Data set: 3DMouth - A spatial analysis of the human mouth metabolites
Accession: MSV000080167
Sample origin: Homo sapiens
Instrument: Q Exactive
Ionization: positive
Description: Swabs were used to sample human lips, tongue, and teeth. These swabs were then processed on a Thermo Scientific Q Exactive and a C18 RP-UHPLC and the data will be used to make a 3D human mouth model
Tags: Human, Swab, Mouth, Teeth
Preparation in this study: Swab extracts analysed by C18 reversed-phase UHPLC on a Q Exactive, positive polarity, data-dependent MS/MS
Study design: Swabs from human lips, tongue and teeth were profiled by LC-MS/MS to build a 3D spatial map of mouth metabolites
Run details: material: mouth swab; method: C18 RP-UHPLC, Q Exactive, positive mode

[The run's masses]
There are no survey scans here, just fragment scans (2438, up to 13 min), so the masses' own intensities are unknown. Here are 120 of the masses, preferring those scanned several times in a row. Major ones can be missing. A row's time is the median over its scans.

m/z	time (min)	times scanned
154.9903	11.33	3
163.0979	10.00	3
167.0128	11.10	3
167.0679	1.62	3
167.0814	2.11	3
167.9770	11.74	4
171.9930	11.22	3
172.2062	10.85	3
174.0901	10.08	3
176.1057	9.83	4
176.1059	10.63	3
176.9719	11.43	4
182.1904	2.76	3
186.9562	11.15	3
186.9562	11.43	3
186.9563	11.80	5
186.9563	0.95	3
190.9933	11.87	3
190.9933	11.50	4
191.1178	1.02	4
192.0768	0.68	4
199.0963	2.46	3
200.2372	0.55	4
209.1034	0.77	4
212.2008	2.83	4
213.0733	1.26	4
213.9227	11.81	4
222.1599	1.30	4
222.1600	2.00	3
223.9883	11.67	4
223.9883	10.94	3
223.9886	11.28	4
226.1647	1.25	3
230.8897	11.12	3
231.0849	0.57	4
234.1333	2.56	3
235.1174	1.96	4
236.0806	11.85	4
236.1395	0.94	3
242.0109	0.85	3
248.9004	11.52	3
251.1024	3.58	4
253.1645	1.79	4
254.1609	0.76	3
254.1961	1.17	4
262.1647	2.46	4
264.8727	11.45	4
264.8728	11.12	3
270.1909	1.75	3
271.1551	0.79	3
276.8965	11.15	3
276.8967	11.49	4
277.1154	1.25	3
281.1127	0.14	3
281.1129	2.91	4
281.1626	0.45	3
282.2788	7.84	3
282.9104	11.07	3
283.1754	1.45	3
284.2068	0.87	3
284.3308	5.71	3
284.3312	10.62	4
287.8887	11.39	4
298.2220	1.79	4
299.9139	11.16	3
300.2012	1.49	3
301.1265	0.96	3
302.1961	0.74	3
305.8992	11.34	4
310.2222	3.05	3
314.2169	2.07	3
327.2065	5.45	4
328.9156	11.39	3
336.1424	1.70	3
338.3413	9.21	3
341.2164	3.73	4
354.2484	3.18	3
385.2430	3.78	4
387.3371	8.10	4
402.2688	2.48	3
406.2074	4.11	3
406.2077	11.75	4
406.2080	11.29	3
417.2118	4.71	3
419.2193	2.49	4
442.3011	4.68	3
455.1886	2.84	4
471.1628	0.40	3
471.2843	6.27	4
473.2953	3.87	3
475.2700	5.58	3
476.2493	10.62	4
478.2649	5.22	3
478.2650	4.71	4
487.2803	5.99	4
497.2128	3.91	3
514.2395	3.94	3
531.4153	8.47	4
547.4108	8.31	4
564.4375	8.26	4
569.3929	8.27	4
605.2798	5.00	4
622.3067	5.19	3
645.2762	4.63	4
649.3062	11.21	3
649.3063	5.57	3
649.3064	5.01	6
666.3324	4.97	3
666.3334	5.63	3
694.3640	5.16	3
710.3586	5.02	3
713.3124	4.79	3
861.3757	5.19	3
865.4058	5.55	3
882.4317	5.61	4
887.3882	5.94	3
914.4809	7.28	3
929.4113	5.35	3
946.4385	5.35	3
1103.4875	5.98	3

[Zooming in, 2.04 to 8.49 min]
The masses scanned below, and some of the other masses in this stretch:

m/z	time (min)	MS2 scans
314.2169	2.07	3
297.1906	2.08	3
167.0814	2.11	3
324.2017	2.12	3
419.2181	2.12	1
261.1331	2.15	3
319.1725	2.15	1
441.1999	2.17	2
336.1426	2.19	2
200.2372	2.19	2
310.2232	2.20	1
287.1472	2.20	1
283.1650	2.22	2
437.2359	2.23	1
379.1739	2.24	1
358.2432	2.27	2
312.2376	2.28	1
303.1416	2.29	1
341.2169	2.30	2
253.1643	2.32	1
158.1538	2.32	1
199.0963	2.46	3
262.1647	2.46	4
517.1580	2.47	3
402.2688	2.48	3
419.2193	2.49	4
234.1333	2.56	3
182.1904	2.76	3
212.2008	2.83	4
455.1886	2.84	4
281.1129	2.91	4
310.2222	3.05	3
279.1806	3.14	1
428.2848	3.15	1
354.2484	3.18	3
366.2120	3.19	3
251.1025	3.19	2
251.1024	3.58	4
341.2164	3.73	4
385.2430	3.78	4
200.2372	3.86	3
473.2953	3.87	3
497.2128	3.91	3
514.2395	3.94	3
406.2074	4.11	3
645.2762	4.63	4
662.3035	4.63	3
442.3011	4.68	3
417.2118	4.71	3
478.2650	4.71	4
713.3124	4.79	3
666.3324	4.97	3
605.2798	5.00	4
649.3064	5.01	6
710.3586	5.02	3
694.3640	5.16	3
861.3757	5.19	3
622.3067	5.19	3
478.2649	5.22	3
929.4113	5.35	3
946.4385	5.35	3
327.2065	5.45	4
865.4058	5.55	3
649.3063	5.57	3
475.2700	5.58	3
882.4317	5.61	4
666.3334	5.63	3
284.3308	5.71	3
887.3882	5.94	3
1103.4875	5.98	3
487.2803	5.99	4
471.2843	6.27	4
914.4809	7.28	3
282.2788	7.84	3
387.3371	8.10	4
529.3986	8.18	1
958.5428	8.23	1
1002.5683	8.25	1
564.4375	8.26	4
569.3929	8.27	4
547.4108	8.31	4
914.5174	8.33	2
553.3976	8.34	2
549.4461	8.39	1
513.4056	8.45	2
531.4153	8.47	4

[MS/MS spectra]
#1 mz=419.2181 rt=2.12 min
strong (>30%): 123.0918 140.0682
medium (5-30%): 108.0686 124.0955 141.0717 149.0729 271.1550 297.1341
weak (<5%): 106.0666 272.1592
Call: Tentatively Cc1ccc(NC(=O)NC(C)c2ccccn2)cc1NC(=O)NC(C)c1ccccn1 or a related isomer (C23H26N6O2, [M+H]+). Class: Benzene and substituted derivatives.
Fragment ions: 297.1341 C16H17N4O2+ (C7H10N2 lost); 271.1550 C15H19N4O+ (C8H8N2O lost); 149.0729 C8H9N2O+; 123.0918 C7H11N2+; 106.0666 C7H8N+

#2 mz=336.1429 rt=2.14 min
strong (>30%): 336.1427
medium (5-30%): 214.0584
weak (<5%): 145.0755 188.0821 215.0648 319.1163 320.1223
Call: Likely formula C16H19N5O2 ([M+Na]+, ion C16H19N5NaO2+).
Fragment ions: 336.1427 C16H19N5NaO2+ precursor; 319.1163 C16H16N4NaO2+ (NH3 lost); 214.0584 C9H9N3NaO2+ (C7H10N2 lost); 188.0821 C10H10N3O+ (C6H9N2NaO lost)

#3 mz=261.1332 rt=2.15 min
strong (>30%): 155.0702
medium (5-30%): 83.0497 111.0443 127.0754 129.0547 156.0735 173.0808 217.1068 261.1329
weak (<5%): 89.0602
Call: Probably not a sample metabolite as such: magnesium adduct ion, MgC12H19N3O2+.

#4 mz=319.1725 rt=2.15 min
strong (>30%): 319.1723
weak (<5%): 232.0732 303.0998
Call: The ion is C13H28NaO7+. Another ion of the same compound would help confirm this.

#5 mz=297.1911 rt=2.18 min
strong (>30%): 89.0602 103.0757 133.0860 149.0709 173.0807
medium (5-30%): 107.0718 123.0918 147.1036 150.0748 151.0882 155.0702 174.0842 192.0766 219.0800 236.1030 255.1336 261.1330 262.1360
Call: Tentatively hexaethylene glycol monomethyl ether, COCCOCCOCCOCCOCCOCCO (C13H28O7, [M+H]+). A better scan would help confirm this.
Chance of each structure for C13H28O7 [M+H]+: hexaethylene glycol monomethyl ether, COCCOCCOCCOCCOCCOCCO, p=0.62; none of these, p=0.38
Fragment ions: 147.1036 C7H15O3+ (C6H14O4 lost); 107.0718 C4H11O3+ (C9H18O4 lost); 103.0757 C5H11O2+ (C8H18O5 lost); 89.0602 C4H9O2+

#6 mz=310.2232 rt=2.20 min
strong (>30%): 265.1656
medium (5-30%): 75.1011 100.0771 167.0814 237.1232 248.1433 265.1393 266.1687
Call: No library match. Candidate ion formulas, none certain: C14H32NO6+, score 0.40. Losses from the precursor: C2H7N to 265.1656.

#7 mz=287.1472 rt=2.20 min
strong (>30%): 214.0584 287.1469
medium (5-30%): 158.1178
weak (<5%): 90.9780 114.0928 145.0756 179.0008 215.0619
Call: Ion formula probably C13H20N4NaO2+. Another ion of the same compound would help confirm this.
Fragment ions: 287.1469 C13H20N4NaO2+ precursor; 214.0584 C9H9N3NaO2+ (C4H11N lost); 158.1178 C8H16NO2+ (C5H4N3Na lost); 114.0928 C6H12NO+ (C7H8N3NaO lost); 90.9780 C3NaO2+ (C10H20N4 lost)

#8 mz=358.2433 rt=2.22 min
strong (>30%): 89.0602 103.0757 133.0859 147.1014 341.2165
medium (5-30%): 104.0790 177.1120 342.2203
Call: [M+NH4]+ of C15H32O8, probably COCCOCCOCCOCCOCCOCCOCCO. Class: Organooxygen compounds.
Chance of each structure for C15H32O8 [M+NH4]+: COCCOCCOCCOCCOCCOCCOCCO, p=0.76; none of these, p=0.24
Fragment ions: 341.2165 C15H33O8+ (NH3 lost); 177.1120 C8H17O4+; 147.1014 C7H15O3+; 103.0757 C5H11O2+; 89.0602 C4H9O2+

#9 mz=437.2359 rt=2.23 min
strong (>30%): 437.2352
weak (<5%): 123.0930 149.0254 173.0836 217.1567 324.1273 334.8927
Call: Tentatively Nonaethylene glycol, OCCOCCOCCOCCOCCOCCOCCOCCOCCO (C18H38O10, [M+Na]+). Another ion of the same compound would help confirm this.
Fragment ions: 437.2352 C18H38NaO10+ precursor; 149.0254 C8H5O3+

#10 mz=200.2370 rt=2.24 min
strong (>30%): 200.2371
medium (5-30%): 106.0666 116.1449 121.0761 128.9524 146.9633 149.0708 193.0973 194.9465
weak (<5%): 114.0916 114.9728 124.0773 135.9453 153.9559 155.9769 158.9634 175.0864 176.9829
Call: Ion formula probably C13H30N+. A better scan would help confirm this.

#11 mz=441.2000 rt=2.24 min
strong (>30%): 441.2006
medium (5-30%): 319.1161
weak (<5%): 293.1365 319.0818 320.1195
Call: Appears at about the same time as scan 1, and together they fit one molecule, C23H26N6O2, as [M+H]+ there and [M+Na]+ here. Tentatively Cc1ccc(NC(=O)NC(C)c2ccccn2)cc1NC(=O)NC(C)c1ccccn1 or a related isomer (C23H26N6O2, [M+Na]+). Class: Benzene and substituted derivatives. Another ion of the same compound would help confirm this.
Fragment ions: 441.2006 C23H26N6NaO2+ precursor; 319.1161 C16H16N4NaO2+ (C7H10N2 lost); 293.1365 C15H18N4NaO+ (C8H8N2O lost)

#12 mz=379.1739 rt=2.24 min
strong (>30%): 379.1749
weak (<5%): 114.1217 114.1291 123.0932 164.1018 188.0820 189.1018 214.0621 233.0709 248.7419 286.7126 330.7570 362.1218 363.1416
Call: Comes out with scan 8, and the two masses fit one molecule, C15H32O8, as [M+NH4]+ there and [M+K]+ here. That would make the ion C15H32KO8+.

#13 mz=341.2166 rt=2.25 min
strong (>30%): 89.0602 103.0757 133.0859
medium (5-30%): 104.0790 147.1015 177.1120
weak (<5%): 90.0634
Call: Elutes with scan 8, and together they fit one molecule, C15H32O8, as [M+NH4]+ there and [M+H]+ here. Tentatively COCCOCCOCCOCCOCCOCCOCCO or a related isomer (C15H32O8, [M+H]+). Class: Organooxygen compounds.
Chance of each structure for C15H32O8 [M+H]+: COCCOCCOCCOCCOCCOCCOCCO, p=0.41; none of these, p=0.59
Fragment ions: 177.1120 C8H17O4+ (C7H16O4 lost); 147.1015 C7H15O3+ (C8H18O5 lost); 103.0757 C5H11O2+; 89.0602 C4H9O2+

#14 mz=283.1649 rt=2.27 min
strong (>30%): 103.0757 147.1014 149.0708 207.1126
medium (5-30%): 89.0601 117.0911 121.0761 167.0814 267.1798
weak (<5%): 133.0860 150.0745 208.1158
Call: Ion formula probably C14H23N2O4+. Class: Benzene and substituted derivatives.
Fragment ions: 207.1126 C11H15N2O2+ (C3H8O2 lost); 167.0814 C8H11N2O2+ (C6H12O2 lost); 149.0708 C8H9N2O+ (C6H14O3 lost); 147.1014 C7H15O3+ (C7H8N2O lost); 121.0761 C7H9N2+ (C7H14O4 lost); 117.0911 C6H13O2+ (C8H10N2O2 lost); 103.0757 C5H11O2+ (C9H12N2O2 lost)

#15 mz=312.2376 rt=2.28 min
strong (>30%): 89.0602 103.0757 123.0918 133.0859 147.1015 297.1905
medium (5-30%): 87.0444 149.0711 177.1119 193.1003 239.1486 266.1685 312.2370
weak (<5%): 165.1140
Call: Ion formula probably C14H34NO6+. The call may need more than this one scan.
Fragment ions: 312.2370 C14H34NO6+ precursor; 239.1486 C10H23O6+ (C4H11N lost); 165.1140 C7H17O4+ (C7H17NO2 lost); 147.1015 C7H15O3+; 103.0757 C5H11O2+; 89.0602 C4H9O2+; 87.0444 C4H7O2+

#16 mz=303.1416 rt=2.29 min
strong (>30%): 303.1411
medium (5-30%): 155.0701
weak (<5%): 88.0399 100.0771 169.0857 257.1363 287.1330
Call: Likely formula C12H24O7 ([M+Na]+, ion C12H24NaO7+). Another ion of the same compound would help confirm this.
Fragment ions: 303.1411 C12H24NaO7+ precursor; 257.1363 C11H22NaO5+ (CH2O2 lost)

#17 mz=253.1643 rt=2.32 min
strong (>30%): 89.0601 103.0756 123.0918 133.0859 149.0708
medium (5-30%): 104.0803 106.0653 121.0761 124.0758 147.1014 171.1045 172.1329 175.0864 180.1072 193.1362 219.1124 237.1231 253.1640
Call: Likely formula C11H24O6 ([M+H]+, ion C11H25O6+). Much of the strong signal is not assigned to this ion.

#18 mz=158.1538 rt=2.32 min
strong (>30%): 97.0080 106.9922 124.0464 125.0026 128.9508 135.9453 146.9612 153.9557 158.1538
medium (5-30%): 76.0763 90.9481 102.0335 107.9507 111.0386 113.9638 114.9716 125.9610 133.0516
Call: Likely formula C9H19NO ([M+H]+, ion C9H20NO+). Much of the strong signal is not assigned to this ion.

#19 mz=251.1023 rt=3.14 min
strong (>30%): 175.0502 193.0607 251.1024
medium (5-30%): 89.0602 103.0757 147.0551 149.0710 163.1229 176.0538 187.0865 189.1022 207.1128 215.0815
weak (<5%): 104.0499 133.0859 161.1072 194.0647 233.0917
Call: Likely formula C12H14N2O4 ([M+H]+, ion C12H15N2O4+).
Fragment ions: 251.1024 C12H15N2O4+ precursor; 233.0917 C12H13N2O3+ (H2O lost); 215.0815 C12H11N2O2+ (2 H2O lost); 207.1128 C11H15N2O2+ (CO2 lost); 193.0607 C9H9N2O3+ (C3H6O lost); 189.1022 C11H13N2O+ (CH2O3 lost); 187.0865 C11H11N2O+ (CH2O2 + H2O lost); 175.0502 C9H7N2O2+ (C3H8O2 lost); 163.1229 C10H15N2+ (C2O4 lost); 161.1072 C10H13N2+ (C2H2O4 lost); 149.0710 C8H9N2O+ (C4H6O3 lost); 147.0551 C8H7N2O+ (C4H8O3 lost); 104.0499 C7H6N+ (C5H9NO4 lost); 103.0757 C5H11O2+ (C7H4N2O2 lost); 89.0602 C4H9O2+ (C8H6N2O2 lost)

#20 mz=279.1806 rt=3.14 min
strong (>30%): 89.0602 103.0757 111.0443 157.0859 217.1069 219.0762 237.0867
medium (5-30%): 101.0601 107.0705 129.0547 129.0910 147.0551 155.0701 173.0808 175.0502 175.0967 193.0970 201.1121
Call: The ion is C13H27O6+. Another ion of the same compound would help confirm this.
Fragment ions: 217.1069 C10H17O5+; 201.1121 C10H17O4+; 175.0967 C8H15O4+ (C5H12O2 lost); 129.0910 C7H13O2+ (C6H14O4 lost); 129.0547 C6H9O3+; 111.0443 C6H7O2+; 107.0705 C4H11O3+ (C9H16O3 lost); 103.0757 C5H11O2+ (C8H16O4 lost); 101.0601 C5H9O2+ (C8H18O4 lost); 89.0602 C4H9O2+ (C9H18O4 lost)

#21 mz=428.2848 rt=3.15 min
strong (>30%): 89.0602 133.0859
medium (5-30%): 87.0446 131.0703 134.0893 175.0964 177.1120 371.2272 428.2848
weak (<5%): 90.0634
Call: Likely formula C19H38O9 ([M+NH4]+, ion C19H42NO9+).
Fragment ions: 428.2848 C19H42NO9+ precursor; 371.2272 C16H35O9+ (C3H7N lost); 177.1120 C8H17O4+; 175.0964 C8H15O4+; 131.0703 C6H11O3+; 89.0602 C4H9O2+; 87.0446 C4H7O2+

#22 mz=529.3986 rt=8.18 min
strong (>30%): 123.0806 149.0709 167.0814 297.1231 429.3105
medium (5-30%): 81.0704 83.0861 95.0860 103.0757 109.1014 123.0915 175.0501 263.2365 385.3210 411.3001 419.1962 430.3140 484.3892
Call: Ion formula probably C32H53N2O4+.
Fragment ions: 429.3105 C26H41N2O3+ (C6H12O lost); 411.3001 C26H39N2O2+ (C6H14O2 lost); 385.3210 C25H41N2O+ (C7H12O3 lost); 175.0501 C9H7N2O2+; 167.0814 C8H11N2O2+; 149.0709 C8H9N2O+; 123.0915 C7H11N2+; 123.0806 C8H11O+; 109.1014 C8H13+; 103.0757 C5H11O2+; 95.0860 C7H11+; 83.0861 C6H11+; 81.0704 C6H9+

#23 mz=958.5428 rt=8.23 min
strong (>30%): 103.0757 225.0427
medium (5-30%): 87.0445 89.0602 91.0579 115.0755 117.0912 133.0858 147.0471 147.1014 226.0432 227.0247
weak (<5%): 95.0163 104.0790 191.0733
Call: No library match. Formula: undetermined. Small ions: 89.0602 C4H9O2+, 87.0445 C4H7O2+.

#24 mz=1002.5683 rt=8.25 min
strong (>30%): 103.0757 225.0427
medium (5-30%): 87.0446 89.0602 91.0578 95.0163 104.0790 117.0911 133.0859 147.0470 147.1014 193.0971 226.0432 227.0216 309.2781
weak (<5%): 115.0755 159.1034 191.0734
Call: Ion formula probably C52H76N9O11+. The call may need more than this one scan.
Fragment ions: 159.1034 C8H15O3+; 147.1014 C7H15O3+; 117.0911 C6H13O2+; 115.0755 C6H11O2+; 103.0757 C5H11O2+; 87.0446 C4H7O2+

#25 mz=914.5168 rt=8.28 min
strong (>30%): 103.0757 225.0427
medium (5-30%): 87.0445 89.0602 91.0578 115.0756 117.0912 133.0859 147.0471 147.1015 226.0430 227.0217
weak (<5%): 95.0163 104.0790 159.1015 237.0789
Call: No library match. Formula: undetermined. Small ions: 89.0602 C4H9O2+, 87.0445 C4H7O2+.

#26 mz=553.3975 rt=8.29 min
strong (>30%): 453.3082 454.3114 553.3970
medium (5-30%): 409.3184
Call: Likely formula C32H54N2O4 ([M+Na]+, ion C32H54N2NaO4+). Another ion of the same compound would help confirm this.
Fragment ions: 553.3970 C32H54N2NaO4+ precursor; 453.3082 C26H42N2NaO3+ (C6H12O lost)

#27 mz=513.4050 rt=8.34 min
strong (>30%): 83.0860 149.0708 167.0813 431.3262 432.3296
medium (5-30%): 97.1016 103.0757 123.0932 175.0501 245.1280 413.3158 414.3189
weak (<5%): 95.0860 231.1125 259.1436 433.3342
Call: Ion formula probably C32H53N2O3+.
Fragment ions: 431.3262 C26H43N2O3+ (C6H10 lost); 413.3158 C26H41N2O2+ (C6H12O lost); 259.1436 C15H19N2O2+; 245.1280 C14H17N2O2+; 231.1125 C13H15N2O2+; 175.0501 C9H7N2O2+; 167.0813 C8H11N2O2+; 149.0708 C8H9N2O+; 123.0932 C7H11N2+; 103.0757 C5H11O2+; 97.1016 C7H13+; 95.0860 C7H11+; 83.0860 C6H11+

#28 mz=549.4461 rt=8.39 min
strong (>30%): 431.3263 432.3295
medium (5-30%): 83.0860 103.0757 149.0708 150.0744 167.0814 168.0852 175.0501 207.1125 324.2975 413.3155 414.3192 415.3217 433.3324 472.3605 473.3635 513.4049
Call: Ion formula probably C29H61N2O7+. Another ion of the same compound would help confirm this.
Fragment ions: 472.3605 C26H50NO6+; 432.3295 C23H46NO6+ (C6H15NO lost); 207.1125 C11H15N2O2+; 167.0814 C8H11N2O2+; 149.0708 C8H9N2O+; 103.0757 C5H11O2+; 83.0860 C6H11+

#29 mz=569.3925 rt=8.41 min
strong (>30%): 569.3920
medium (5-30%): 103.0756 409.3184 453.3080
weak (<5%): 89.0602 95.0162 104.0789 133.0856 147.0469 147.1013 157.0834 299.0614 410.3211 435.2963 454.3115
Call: Ion formula probably C32H54N2NaO5+. Another ion of the same compound would help confirm this.
Fragment ions: 569.3920 C32H54N2NaO5+ precursor; 453.3080 C26H42N2NaO3+ (C6H12O2 lost); 157.0834 C6H14NaO3+; 147.1013 C7H15O3+; 103.0756 C5H11O2+

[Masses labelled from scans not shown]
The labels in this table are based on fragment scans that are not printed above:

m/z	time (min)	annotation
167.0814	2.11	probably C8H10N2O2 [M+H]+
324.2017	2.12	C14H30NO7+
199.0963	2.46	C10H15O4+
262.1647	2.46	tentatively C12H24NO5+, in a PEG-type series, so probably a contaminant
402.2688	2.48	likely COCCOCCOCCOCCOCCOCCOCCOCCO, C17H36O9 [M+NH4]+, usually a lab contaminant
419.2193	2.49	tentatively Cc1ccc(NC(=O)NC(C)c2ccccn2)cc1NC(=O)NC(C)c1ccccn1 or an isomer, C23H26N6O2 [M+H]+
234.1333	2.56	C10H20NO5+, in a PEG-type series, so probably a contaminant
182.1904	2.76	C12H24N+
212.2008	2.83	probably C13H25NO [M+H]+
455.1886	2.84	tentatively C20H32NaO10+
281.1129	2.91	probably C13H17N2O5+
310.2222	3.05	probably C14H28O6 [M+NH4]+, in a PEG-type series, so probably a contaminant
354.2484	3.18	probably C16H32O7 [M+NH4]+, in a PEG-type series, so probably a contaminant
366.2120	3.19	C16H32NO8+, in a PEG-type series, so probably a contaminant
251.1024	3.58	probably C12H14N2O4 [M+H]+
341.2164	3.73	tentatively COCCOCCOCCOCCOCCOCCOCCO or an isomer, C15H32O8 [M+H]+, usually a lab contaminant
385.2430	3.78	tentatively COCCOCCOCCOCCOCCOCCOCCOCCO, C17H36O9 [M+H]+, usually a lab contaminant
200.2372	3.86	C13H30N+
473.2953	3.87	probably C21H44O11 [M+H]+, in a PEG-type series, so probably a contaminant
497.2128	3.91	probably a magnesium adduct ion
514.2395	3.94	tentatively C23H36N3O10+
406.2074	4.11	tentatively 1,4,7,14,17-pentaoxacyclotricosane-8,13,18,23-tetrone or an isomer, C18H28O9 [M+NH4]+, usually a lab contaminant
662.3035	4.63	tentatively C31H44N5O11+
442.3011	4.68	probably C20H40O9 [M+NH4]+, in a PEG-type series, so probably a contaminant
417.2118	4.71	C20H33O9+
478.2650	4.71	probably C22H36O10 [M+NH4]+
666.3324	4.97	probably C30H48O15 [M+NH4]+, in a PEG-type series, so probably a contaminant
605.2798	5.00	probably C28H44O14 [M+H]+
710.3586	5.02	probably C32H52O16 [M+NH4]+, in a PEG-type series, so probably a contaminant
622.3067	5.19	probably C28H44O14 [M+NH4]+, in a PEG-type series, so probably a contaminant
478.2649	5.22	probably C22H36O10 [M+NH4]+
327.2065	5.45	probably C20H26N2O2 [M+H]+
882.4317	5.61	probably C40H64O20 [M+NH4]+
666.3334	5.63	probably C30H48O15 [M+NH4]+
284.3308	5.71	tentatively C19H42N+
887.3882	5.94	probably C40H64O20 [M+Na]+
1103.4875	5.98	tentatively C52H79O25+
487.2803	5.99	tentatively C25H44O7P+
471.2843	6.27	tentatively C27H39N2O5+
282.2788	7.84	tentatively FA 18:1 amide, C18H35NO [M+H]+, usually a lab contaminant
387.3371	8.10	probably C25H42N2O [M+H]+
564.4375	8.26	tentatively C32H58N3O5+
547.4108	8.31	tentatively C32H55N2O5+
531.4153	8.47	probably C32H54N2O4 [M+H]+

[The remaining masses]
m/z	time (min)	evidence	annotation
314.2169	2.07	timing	probably [M+NH4]+ of the molecule that gives 297.1906 (tentatively hexaethylene glycol monomethyl ether), usually a lab contaminant
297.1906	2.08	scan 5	tentatively hexaethylene glycol monomethyl ether, C13H28O7 [M+H]+, usually a lab contaminant
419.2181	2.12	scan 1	tentatively Cc1ccc(NC(=O)NC(C)c2ccccn2)cc1NC(=O)NC(C)c1ccccn1 or an isomer, C23H26N6O2 [M+H]+
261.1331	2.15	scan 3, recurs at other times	probably a magnesium adduct ion (perhaps background, or a peak's tail)
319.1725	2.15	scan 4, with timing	probably [M+Na]+ of the molecule that gives 297.1906 (tentatively hexaethylene glycol monomethyl ether), usually a lab contaminant
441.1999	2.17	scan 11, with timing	probably [M+Na]+ of the molecule that gives 419.2181 (C23H26N6O2)
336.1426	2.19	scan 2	probably C16H19N5O2 [M+Na]+
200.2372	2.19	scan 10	tentatively C13H30N+
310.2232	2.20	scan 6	unassigned
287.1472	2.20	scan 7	tentatively C13H20N4NaO2+
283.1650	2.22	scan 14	tentatively C14H23N2O4+
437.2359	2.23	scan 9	tentatively Nonaethylene glycol, C18H38O10 [M+Na]+, usually a lab contaminant
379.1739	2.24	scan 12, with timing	probably [M+K]+ of the molecule that gives 358.2432 (likely COCCOCCOCCOCCOCCOCCOCCO), usually a lab contaminant
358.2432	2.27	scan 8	likely COCCOCCOCCOCCOCCOCCOCCO, C15H32O8 [M+NH4]+, usually a lab contaminant
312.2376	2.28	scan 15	tentatively C14H34NO6+, in a PEG-type series, so probably a contaminant
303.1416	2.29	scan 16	probably C12H24O7 [M+Na]+
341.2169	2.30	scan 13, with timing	probably [M+H]+ of the molecule that gives 358.2432 (likely COCCOCCOCCOCCOCCOCCOCCO), usually a lab contaminant
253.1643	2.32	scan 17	probably C11H24O6 [M+H]+ (the spectrum may be mixed), in a PEG-type series, so probably a contaminant
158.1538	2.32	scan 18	probably C9H19NO [M+H]+ (the spectrum may be mixed)
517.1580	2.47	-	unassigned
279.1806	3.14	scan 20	probably C13H27O6+
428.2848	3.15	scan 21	probably C19H38O9 [M+NH4]+, in a PEG-type series, so probably a contaminant
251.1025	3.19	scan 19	probably C12H14N2O4 [M+H]+
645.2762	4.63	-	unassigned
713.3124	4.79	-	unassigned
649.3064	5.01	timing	probably [M+H]+ of the molecule that gives 666.3324 (C30H48O15), in a PEG-type series, so probably a contaminant
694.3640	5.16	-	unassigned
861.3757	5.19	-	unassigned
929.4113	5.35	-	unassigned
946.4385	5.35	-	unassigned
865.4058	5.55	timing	probably [M+H]+ of the molecule that gives 882.4317 (C40H64O20)
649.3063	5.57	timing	probably [M+H]+ of the molecule that gives 666.3334 (C30H48O15)
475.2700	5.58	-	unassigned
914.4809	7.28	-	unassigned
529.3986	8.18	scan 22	tentatively C32H53N2O4+
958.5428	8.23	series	likely an ethoxylated polymer, in a series 44.026 Da apart in neutral mass
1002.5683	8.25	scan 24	tentatively C52H76N9O11+
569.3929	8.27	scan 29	tentatively C32H54N2NaO5+
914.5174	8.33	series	likely an ethoxylated polymer, in a series 44.026 Da apart in neutral mass
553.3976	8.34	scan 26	probably C32H54N2O4 [M+Na]+
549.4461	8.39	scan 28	tentatively C29H61N2O7+
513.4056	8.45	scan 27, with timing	probably [M+H-H2O]+ of the molecule that gives 531.4153 (C32H54N2O4)

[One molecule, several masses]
- At 2.08 min, 3 masses probably come from one molecule, tentatively hexaethylene glycol monomethyl ether (C13H28O7), usually a lab contaminant: 297.1906 [M+H]+, 319.1725 [M+Na]+ and 314.2169 [M+NH4]+.
- At 2.12 min, 2 masses probably come from one molecule, tentatively Cc1ccc(NC(=O)NC(C)c2ccccn2)cc1NC(=O)NC(C)c1ccccn1 or an isomer (C23H26N6O2): 419.2181 [M+H]+ and 441.1999 [M+Na]+.
- At 2.27 min, 3 masses probably come from one molecule, likely COCCOCCOCCOCCOCCOCCOCCO (C15H32O8), usually a lab contaminant: 358.2432 [M+NH4]+, 341.2169 [M+H]+ and 379.1739 [M+K]+.
- At 4.97 min, 2 masses probably come from one molecule, C30H48O15, in a PEG-type series, so probably a contaminant: 666.3324 [M+NH4]+ and 649.3064 [M+H]+.
- At 5.61 min, 2 masses probably come from one molecule, C40H64O20: 882.4317 [M+NH4]+ and 865.4058 [M+H]+.
- At 5.63 min, 2 masses probably come from one molecule, C30H48O15: 666.3334 [M+NH4]+ and 649.3063 [M+H]+.
- At 8.47 min, 2 masses probably come from one molecule, C32H54N2O4: 531.4153 [M+H]+ and 513.4056 [M+H-H2O]+.